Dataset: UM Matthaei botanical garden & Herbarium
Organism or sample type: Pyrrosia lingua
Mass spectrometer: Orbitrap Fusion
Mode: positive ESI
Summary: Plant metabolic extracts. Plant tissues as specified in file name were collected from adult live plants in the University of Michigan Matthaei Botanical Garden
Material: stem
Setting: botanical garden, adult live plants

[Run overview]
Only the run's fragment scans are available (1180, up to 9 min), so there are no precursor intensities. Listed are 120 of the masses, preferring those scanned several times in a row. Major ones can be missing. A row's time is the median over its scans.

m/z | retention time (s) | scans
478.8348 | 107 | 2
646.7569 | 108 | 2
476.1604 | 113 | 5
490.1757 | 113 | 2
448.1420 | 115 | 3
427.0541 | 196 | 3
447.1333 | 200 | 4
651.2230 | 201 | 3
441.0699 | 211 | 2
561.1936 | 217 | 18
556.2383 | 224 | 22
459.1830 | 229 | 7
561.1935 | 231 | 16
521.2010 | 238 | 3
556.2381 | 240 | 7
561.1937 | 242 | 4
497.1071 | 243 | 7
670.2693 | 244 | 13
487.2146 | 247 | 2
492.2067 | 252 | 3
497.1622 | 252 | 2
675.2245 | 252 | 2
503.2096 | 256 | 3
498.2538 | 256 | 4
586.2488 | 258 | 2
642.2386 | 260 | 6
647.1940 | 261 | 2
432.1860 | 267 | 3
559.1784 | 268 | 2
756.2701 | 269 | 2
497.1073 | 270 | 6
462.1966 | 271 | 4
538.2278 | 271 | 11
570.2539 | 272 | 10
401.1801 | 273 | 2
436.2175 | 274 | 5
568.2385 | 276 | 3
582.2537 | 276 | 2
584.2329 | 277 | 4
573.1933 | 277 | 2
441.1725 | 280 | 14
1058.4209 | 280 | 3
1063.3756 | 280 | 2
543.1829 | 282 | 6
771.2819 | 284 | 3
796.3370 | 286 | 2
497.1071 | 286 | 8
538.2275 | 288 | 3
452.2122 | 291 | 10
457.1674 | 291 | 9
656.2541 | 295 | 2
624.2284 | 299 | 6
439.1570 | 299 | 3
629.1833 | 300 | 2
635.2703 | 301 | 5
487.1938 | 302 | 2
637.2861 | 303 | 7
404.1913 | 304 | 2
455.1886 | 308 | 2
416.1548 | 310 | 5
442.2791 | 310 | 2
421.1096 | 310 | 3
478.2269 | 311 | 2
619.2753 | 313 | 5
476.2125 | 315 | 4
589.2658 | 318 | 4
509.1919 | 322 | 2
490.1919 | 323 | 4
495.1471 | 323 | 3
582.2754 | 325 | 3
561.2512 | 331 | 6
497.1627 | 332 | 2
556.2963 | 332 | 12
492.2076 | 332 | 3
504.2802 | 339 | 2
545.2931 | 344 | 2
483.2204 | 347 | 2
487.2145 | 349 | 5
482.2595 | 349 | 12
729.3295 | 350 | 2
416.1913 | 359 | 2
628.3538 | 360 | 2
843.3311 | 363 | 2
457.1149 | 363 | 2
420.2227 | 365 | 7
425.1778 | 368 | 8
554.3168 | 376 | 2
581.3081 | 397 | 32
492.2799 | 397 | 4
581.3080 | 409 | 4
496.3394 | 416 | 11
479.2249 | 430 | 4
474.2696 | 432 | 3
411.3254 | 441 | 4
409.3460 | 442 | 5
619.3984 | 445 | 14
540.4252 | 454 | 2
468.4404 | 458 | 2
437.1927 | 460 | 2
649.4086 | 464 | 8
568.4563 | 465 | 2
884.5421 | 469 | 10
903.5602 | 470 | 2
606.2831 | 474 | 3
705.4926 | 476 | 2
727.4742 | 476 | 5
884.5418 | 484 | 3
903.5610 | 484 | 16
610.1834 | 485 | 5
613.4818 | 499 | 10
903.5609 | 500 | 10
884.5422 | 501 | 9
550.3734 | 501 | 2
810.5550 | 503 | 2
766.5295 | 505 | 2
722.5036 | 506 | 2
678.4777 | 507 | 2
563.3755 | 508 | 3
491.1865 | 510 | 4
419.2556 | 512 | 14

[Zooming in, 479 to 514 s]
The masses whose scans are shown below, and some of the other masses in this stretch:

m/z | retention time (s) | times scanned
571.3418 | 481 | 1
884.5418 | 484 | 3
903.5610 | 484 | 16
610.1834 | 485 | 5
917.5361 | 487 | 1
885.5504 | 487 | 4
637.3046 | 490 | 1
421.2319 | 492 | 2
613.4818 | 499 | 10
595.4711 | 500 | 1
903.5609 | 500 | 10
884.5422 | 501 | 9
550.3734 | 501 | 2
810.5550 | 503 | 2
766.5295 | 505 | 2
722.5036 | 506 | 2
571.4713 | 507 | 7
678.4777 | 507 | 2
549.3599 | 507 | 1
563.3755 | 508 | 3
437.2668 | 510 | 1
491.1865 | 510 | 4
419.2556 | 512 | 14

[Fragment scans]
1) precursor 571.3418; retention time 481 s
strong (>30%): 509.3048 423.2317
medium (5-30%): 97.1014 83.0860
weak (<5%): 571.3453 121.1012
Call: Tentative formulas, best first: C37H47O5+, score 0.65. Under C37H47O5+: assigned product ions: 509.3048 C35H41O3+, 423.2317 C30H31O2+, 121.1012 C9H13+, 97.1014 C7H13+, 83.0860 C6H11+. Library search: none.

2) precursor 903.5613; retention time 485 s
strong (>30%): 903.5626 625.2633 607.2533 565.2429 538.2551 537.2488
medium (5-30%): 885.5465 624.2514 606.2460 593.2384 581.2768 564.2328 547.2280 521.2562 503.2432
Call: Tentatively C=Cc1c(C)c2cc3nc(c4c5nc(cc6[nH]c(cc1[nH]2)c(C)c6CC)C(C)=C5C(=O)OC4(O)C(=O)OC)C(CCC(=O)OCC=C(C)CCCC(C)CCCC(C)CCCC(C)C)C3C or a related isomer (C55H74N4O7, [M+H]+). Estimated probability 0.62. Class: Tetrapyrroles and derivatives.
Assigned peaks: m/z 903.5626 C55H75N4O7+ (precursor); m/z 625.2633 C35H37N4O7+; m/z 607.2533 C35H35N4O6+; m/z 606.2460 C37H36NO7+; m/z 593.2384 C34H33N4O6+; m/z 581.2768 C34H37N4O5+; m/z 565.2429 C33H33N4O5+; m/z 538.2551 C29H36N3O7+; m/z 537.2488 C32H33N4O4+

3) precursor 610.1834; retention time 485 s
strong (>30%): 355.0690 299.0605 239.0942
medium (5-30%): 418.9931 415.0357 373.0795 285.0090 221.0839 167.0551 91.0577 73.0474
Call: Reads as siloxane background ion. Estimated probability 0.95.

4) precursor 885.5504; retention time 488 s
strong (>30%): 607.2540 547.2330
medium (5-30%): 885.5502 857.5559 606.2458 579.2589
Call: Tentatively Pheophytin-b, C=Cc1c(C)c2cc3nc(c4c5[nH]c(cc6nc(cc1[nH]2)C(C=O)=C6CC)c(C)c5C(=O)C4C(=O)OC)C(CCC(=O)OCC=C(C)CCCC(C)CCCC(C)CCCC(C)C)C3C or a related isomer (C55H72N4O6, [M+H]+). Estimated probability 0.67. Class: Tetrapyrroles and derivatives.
Assigned peaks: m/z 885.5502 C55H73N4O6+ (precursor); m/z 857.5559 C54H73N4O5+; m/z 607.2540 C35H35N4O6+; m/z 606.2458 C35H34N4O6+•; m/z 579.2589 C34H35N4O5+; m/z 547.2330 C33H31N4O4+

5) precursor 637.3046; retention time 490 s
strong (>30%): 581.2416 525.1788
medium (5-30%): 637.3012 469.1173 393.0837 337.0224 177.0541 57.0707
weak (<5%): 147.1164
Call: Likely formula C37H40N4O6 ([M+H]+, ion C37H41N4O6+). A better scan would help confirm this. Estimated probability 0.70.
Chance of each structure for C37H40N4O6 [M+H]+: C=Cc1c(C)c2cc3nc(c(CC(=O)OC)c4nc(cc5[nH]c(cc1[nH]2)c(C)c5CC)C(C)=C4C(=O)OC)C(=CCC(=O)OC)C3C (0.16); not listed (0.84)
Assigned peaks: m/z 637.3012 C37H41N4O6+ (precursor); m/z 581.2416 C33H33N4O6+; m/z 525.1788 C29H25N4O6+; m/z 393.0837 C19H13N4O6+; m/z 177.0541 C10H9O3+; m/z 147.1164 C11H15+; m/z 57.0707 C4H9+

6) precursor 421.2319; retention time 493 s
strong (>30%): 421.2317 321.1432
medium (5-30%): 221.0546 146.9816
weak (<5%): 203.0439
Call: Likely formula C18H39O7P ([M+Na]+, ion C18H39NaO7P+). Estimated probability 1.00. Class: Organic phosphoric acids and derivatives.
Chance of each structure for C18H39O7P [M+Na]+: Tri(butoxyethyl)phosphate, CCCCOCCOP(=O)(OCCOCCCC)OCCOCCCC (0.17); not listed (0.83)
Assigned peaks: m/z 421.2317 C18H39NaO7P+ (precursor); m/z 321.1432 C12H27NaO6P+; m/z 221.0546 C6H15NaO5P+; m/z 203.0439 C6H13NaO4P+; m/z 146.9816 C2H5NaO4P+

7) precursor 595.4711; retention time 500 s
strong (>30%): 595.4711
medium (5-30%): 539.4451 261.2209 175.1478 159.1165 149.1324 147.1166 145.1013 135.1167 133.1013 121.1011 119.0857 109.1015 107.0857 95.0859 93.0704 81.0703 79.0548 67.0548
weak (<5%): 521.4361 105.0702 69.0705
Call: The ion is C39H63O4+. Estimated probability 0.99. Class: Glycerolipids.
Assigned peaks: m/z 595.4711 C39H63O4+ (precursor); m/z 539.4451 C36H59O3+; m/z 521.4361 C36H57O2+; m/z 261.2209 C18H29O+; m/z 175.1478 C13H19+; m/z 159.1165 C12H15+; m/z 149.1324 C11H17+; m/z 147.1166 C11H15+; m/z 145.1013 C11H13+; m/z 135.1167 C10H15+; m/z 133.1013 C10H13+; m/z 121.1011 C9H13+; m/z 119.0857 C9H11+; m/z 109.1015 C8H13+; m/z 107.0857 C8H11+; m/z 105.0702 C8H9+; m/z 95.0859 C7H11+; m/z 93.0704 C7H9+; m/z 81.0703 C6H9+; m/z 79.0548 C6H7+; m/z 69.0705 C5H9+; m/z 67.0548 C5H7+

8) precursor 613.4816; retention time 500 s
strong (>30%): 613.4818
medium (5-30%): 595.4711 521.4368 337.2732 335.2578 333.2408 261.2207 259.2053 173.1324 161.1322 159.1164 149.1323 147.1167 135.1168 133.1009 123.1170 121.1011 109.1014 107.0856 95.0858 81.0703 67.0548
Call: The ion is C39H65O5+. Estimated probability 1.00. Class: Glycerolipids.
Assigned peaks: m/z 613.4818 C39H65O5+ (precursor); m/z 595.4711 C39H63O4+; m/z 521.4368 C36H57O2+; m/z 337.2732 C21H37O3+; m/z 335.2578 C21H35O3+; m/z 261.2207 C18H29O+; m/z 259.2053 C18H27O+; m/z 173.1324 C13H17+; m/z 161.1322 C12H17+; m/z 159.1164 C12H15+; m/z 149.1323 C11H17+; m/z 147.1167 C11H15+; m/z 135.1168 C10H15+; m/z 133.1009 C10H13+; m/z 123.1170 C9H15+; m/z 121.1011 C9H13+; m/z 109.1014 C8H13+; m/z 107.0856 C8H11+; m/z 95.0858 C7H11+; m/z 81.0703 C6H9+; m/z 67.0548 C5H7+

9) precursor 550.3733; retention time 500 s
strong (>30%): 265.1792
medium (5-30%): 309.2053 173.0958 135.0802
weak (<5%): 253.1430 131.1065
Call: Tentatively CCCCOCCOCC(O)COc1ccc(C(C)(C)c2ccc(OCC(O)COCCCC)cc2)cc1 (C31H48O7, [M+NH4]+). Estimated probability 0.65. Class: Benzene and substituted derivatives.
Chance of each structure for C31H48O7 [M+NH4]+: CCCCOCCOCC(O)COc1ccc(C(C)(C)c2ccc(OCC(O)COCCCC)cc2)cc1 (0.65); CC(C)COCCOCC(O)COc1ccc(C(C)(C)c2ccc(OCC(O)COCC(C)C)cc2)cc1 (in silico) (0.03); not listed (0.32)
Assigned peaks: m/z 309.2053 C18H29O4+; m/z 265.1792 C16H25O3+; m/z 253.1430 C14H21O4+; m/z 173.0958 C12H13O+; m/z 135.0802 C9H11O+; m/z 131.1065 C7H15O2+

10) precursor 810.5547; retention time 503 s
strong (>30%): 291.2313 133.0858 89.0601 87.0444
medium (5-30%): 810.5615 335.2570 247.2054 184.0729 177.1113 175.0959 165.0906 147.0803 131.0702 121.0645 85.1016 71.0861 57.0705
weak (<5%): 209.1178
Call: Tentatively CCCCCCCCCc1ccc(OCCOCCOCCOCCOCCOCCOCCOCCOCCOCCOCCOCCOCCO)cc1 or a related isomer (C41H76O14, [M+NH4]+). Estimated probability 0.52.
Chance of each structure for C41H76O14 [M+NH4]+: CCCCCCCCCc1ccc(OCCOCCOCCOCCOCCOCCOCCOCCOCCOCCOCCOCCOCCO)cc1 (0.23); CCCCCCC(C)(C)c1ccc(OCCOCCOCCOCCOCCOCCOCCOCCOCCOCCOCCOCCOCCO)cc1 (0.05); CCC(C)CCC(CC)c1ccc(OCCOCCOCCOCCOCCOCCOCCOCCOCCOCCOCCOCCOCCO)cc1 (0.05); CCCCCC(C)(CC)c1ccc(OCCOCCOCCOCCOCCOCCOCCOCCOCCOCCOCCOCCOCCO)cc1 (0.03); not listed (0.64)
Assigned peaks: m/z 810.5615 C41H80NO14+ (precursor); m/z 335.2570 C21H35O3+; m/z 291.2313 C19H31O2+; m/z 247.2054 C17H27O+; m/z 209.1178 C12H17O3+; m/z 175.0959 C8H15O4+; m/z 165.0906 C10H13O2+; m/z 147.0803 C10H11O+; m/z 133.0858 C6H13O3+; m/z 131.0702 C6H11O3+; m/z 121.0645 C8H9O+; m/z 89.0601 C4H9O2+; m/z 87.0444 C4H7O2+; m/z 85.1016 C6H13+; m/z 71.0861 C5H11+; m/z 57.0705 C4H9+

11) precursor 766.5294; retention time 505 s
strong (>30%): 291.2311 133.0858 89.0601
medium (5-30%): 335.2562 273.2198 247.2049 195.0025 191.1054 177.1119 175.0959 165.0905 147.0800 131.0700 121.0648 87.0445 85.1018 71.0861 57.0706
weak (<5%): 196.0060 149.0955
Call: Tentatively CCCCCCCCCc1ccc(OCCOCCOCCOCCOCCOCCOCCOCCOCCOCCOCCOCCO)cc1 or a related isomer (C39H72O13, [M+NH4]+). Estimated probability 0.52.
Chance of each structure for C39H72O13 [M+NH4]+: CCCCCCCCCc1ccc(OCCOCCOCCOCCOCCOCCOCCOCCOCCOCCOCCOCCO)cc1 (0.33); CCCCCCC(C)(C)c1ccc(OCCOCCOCCOCCOCCOCCOCCOCCOCCOCCOCCOCCO)cc1 (0.04); not listed (0.63)
Assigned peaks: m/z 291.2311 C19H31O2+; m/z 247.2049 C17H27O+; m/z 177.1119 C8H17O4+; m/z 175.0959 C8H15O4+; m/z 165.0905 C10H13O2+; m/z 149.0955 C10H13O+; m/z 147.0800 C10H11O+; m/z 133.0858 C6H13O3+; m/z 131.0700 C6H11O3+; m/z 121.0648 C8H9O+; m/z 89.0601 C4H9O2+; m/z 87.0445 C4H7O2+; m/z 85.1018 C6H13+; m/z 71.0861 C5H11+; m/z 57.0706 C4H9+

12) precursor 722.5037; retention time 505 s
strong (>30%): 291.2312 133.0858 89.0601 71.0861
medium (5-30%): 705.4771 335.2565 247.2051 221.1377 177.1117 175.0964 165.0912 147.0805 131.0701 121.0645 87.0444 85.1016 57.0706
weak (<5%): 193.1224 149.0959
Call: Tentatively CCCCCCCCCc1ccc(OCCOCCOCCOCCOCCOCCOCCOCCOCCOCCOCCO)cc1 or a related isomer (C37H68O12, [M+NH4]+). Estimated probability 0.52. Class: Phenol ethers.
Chance of each structure for C37H68O12 [M+NH4]+: CCCCCCCCCc1ccc(OCCOCCOCCOCCOCCOCCOCCOCCOCCOCCOCCO)cc1 (0.37); CCCCCCC(C)(C)c1ccc(OCCOCCOCCOCCOCCOCCOCCOCCOCCOCCOCCO)cc1 (0.11); CCC(C)CCC(CC)c1ccc(OCCOCCOCCOCCOCCOCCOCCOCCOCCOCCOCCO)cc1 (0.06); not listed (0.46)
Assigned peaks: m/z 705.4771 C37H69O12+; m/z 291.2312 C19H31O2+; m/z 247.2051 C17H27O+; m/z 221.1377 C10H21O5+; m/z 193.1224 C12H17O2+; m/z 177.1117 C8H17O4+; m/z 175.0964 C8H15O4+; m/z 165.0912 C10H13O2+; m/z 149.0959 C10H13O+; m/z 147.0805 C10H11O+; m/z 133.0858 C6H13O3+; m/z 131.0701 C6H11O3+; m/z 121.0645 C8H9O+; m/z 89.0601 C4H9O2+; m/z 87.0444 C4H7O2+; m/z 85.1016 C6H13+; m/z 71.0861 C5H11+; m/z 57.0706 C4H9+

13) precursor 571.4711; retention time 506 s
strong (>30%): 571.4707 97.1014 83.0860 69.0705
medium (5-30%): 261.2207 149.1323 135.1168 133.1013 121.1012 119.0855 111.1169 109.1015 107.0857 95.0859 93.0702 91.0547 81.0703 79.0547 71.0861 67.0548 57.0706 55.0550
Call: Tentative composition C37H63O4+.
Assigned peaks: m/z 571.4707 C37H63O4+ (precursor); m/z 261.2207 C18H29O+; m/z 149.1323 C11H17+; m/z 135.1168 C10H15+; m/z 133.1013 C10H13+; m/z 121.1012 C9H13+; m/z 119.0855 C9H11+; m/z 111.1169 C8H15+; m/z 109.1015 C8H13+; m/z 107.0857 C8H11+; m/z 97.1014 C7H13+; m/z 95.0859 C7H11+; m/z 93.0702 C7H9+; m/z 91.0547 C7H7+; m/z 83.0860 C6H11+; m/z 81.0703 C6H9+; m/z 79.0547 C6H7+; m/z 71.0861 C5H11+; m/z 69.0705 C5H9+; m/z 67.0548 C5H7+; m/z 57.0706 C4H9+; m/z 55.0550 C4H7+

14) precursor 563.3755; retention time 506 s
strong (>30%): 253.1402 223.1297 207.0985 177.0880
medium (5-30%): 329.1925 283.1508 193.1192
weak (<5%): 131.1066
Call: Tentative formulas, best first: C27H56NaO10+, score 0.22. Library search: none.

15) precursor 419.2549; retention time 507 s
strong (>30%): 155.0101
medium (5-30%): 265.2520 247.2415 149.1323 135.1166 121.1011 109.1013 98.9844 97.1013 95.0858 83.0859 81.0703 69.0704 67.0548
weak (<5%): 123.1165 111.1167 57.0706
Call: Tentatively CPA(18:1(9Z)/0:0), CCCCCCCCC=CCCCCCCCC(=O)OCC1COP(=O)(O)O1 or a related isomer (C21H39O6P, [M+H]+). Estimated probability 0.50. Class: Glycerophospholipids.
Assigned peaks: m/z 265.2520 C18H33O+; m/z 247.2415 C18H31+; m/z 155.0101 C3H8O5P+; m/z 149.1323 C11H17+; m/z 135.1166 C10H15+; m/z 123.1165 C9H15+; m/z 121.1011 C9H13+; m/z 111.1167 C8H15+; m/z 109.1013 C8H13+; m/z 98.9844 H4O4P+; m/z 97.1013 C7H13+; m/z 95.0858 C7H11+; m/z 83.0859 C6H11+; m/z 81.0703 C6H9+; m/z 69.0704 C5H9+; m/z 67.0548 C5H7+; m/z 57.0706 C4H9+

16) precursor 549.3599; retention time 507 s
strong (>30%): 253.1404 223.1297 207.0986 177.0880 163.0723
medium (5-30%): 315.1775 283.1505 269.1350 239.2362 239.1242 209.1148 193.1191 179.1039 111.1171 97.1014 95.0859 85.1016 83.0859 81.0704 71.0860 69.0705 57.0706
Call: Small ions: 111.1171 C8H15+, 97.1014 C7H13+, 95.0859 C7H11+, 85.1016 C6H13+, 83.0859 C6H11+, 81.0704 C6H9+, 71.0860 C5H11+, 69.0705 C5H9+, 57.0706 C4H9+. No formula scored well. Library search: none.

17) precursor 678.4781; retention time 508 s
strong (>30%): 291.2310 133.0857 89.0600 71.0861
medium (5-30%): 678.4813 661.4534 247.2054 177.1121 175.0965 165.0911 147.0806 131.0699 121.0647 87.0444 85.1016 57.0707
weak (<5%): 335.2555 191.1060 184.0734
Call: Likely formula C35H64O11 ([M+NH4]+, ion C35H68NO11+). Estimated probability 0.98. Class: Phenol ethers.
Chance of each structure for C35H64O11 [M+NH4]+: CCCCCCCCCc1ccc(OCCOCCOCCOCCOCCOCCOCCOCCOCCOCCO)cc1 (0.29); CCCCCCC(C)(C)c1ccc(OCCOCCOCCOCCOCCOCCOCCOCCOCCOCCO)cc1 (0.14); CC(C)C(C)CC(C)(C)c1ccc(OCCOCCOCCOCCOCCOCCOCCOCCOCCOCCO)cc1 (0.06); CC(C)CCCCCCc1ccc(OCCOCCOCCOCCOCCOCCOCCOCCOCCOCCO)cc1 (0.03); not listed (0.48)
Assigned peaks: m/z 678.4813 C35H68NO11+ (precursor); m/z 661.4534 C35H65O11+; m/z 291.2310 C19H31O2+; m/z 247.2054 C17H27O+; m/z 191.1060 C12H15O2+; m/z 177.1121 C8H17O4+; m/z 175.0965 C8H15O4+; m/z 165.0911 C10H13O2+; m/z 147.0806 C10H11O+; m/z 133.0857 C6H13O3+; m/z 131.0699 C6H11O3+; m/z 121.0647 C8H9O+; m/z 89.0600 C4H9O2+; m/z 87.0444 C4H7O2+; m/z 85.1016 C6H13+; m/z 71.0861 C5H11+; m/z 57.0707 C4H9+

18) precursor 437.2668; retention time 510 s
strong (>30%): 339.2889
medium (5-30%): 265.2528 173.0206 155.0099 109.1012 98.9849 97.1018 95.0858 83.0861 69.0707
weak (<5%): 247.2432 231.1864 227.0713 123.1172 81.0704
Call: Tentative: LPA 18:1 (C21H41O7P, [M+H]+). The chain is known only by its carbons and double bonds. (lysophosphatidic acid).
Assigned peaks: m/z 339.2889 C21H39O3+; m/z 265.2528 C18H33O+; m/z 247.2432 C18H31+; m/z 173.0206 C3H10O6P+; m/z 155.0099 C3H8O5P+; m/z 123.1172 C9H15+; m/z 109.1012 C8H13+; m/z 98.9849 H4O4P+; m/z 97.1018 C7H13+; m/z 95.0858 C7H11+; m/z 83.0861 C6H11+; m/z 81.0704 C6H9+

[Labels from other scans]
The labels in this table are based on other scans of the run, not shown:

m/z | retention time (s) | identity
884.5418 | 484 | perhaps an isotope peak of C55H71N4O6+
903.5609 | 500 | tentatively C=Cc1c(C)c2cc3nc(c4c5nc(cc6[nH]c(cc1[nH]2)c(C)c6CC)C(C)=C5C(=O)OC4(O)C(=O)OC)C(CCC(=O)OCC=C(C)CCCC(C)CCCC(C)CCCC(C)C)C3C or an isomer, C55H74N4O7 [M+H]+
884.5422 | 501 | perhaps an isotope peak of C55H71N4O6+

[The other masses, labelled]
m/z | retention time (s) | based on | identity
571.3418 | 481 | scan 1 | unknown
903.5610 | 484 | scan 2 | tentatively C=Cc1c(C)c2cc3nc(c4c5nc(cc6[nH]c(cc1[nH]2)c(C)c6CC)C(C)=C5C(=O)OC4(O)C(=O)OC)C(CCC(=O)OCC=C(C)CCCC(C)CCCC(C)CCCC(C)C)C3C or an isomer, C55H74N4O7 [M+H]+
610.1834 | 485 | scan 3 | probably a siloxane background ion
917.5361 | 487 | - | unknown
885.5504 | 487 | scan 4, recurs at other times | tentatively Pheophytin-b or an isomer, C55H72N4O6 [M+H]+ (perhaps background, or a peak's tail)
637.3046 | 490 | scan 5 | probably C37H40N4O6 [M+H]+
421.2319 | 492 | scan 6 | probably C18H39O7P [M+Na]+
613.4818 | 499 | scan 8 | C39H65O5+
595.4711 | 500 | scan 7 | C39H63O4+
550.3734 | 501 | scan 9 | tentatively CCCCOCCOCC(O)COc1ccc(C(C)(C)c2ccc(OCC(O)COCCCC)cc2)cc1, C31H48O7 [M+NH4]+, usually a lab contaminant
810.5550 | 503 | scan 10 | tentatively CCCCCCCCCc1ccc(OCCOCCOCCOCCOCCOCCOCCOCCOCCOCCOCCOCCOCCO)cc1 or an isomer, C41H76O14 [M+NH4]+, usually a lab contaminant
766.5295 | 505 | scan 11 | tentatively CCCCCCCCCc1ccc(OCCOCCOCCOCCOCCOCCOCCOCCOCCOCCOCCOCCO)cc1 or an isomer, C39H72O13 [M+NH4]+, usually a lab contaminant
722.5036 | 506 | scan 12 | tentatively CCCCCCCCCc1ccc(OCCOCCOCCOCCOCCOCCOCCOCCOCCOCCOCCO)cc1 or an isomer, C37H68O12 [M+NH4]+, usually a lab contaminant
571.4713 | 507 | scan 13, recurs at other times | tentatively C37H63O4+ (perhaps background, or a peak's tail)
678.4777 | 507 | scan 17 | probably C35H64O11 [M+NH4]+
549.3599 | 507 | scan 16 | unknown
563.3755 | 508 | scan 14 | unknown
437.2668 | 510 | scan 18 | tentatively LPA 18:1 or an isomer, C21H41O7P [M+H]+
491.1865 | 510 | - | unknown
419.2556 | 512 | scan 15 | tentatively CPA(18:1(9Z)/0:0) or an isomer, C21H39O6P [M+H]+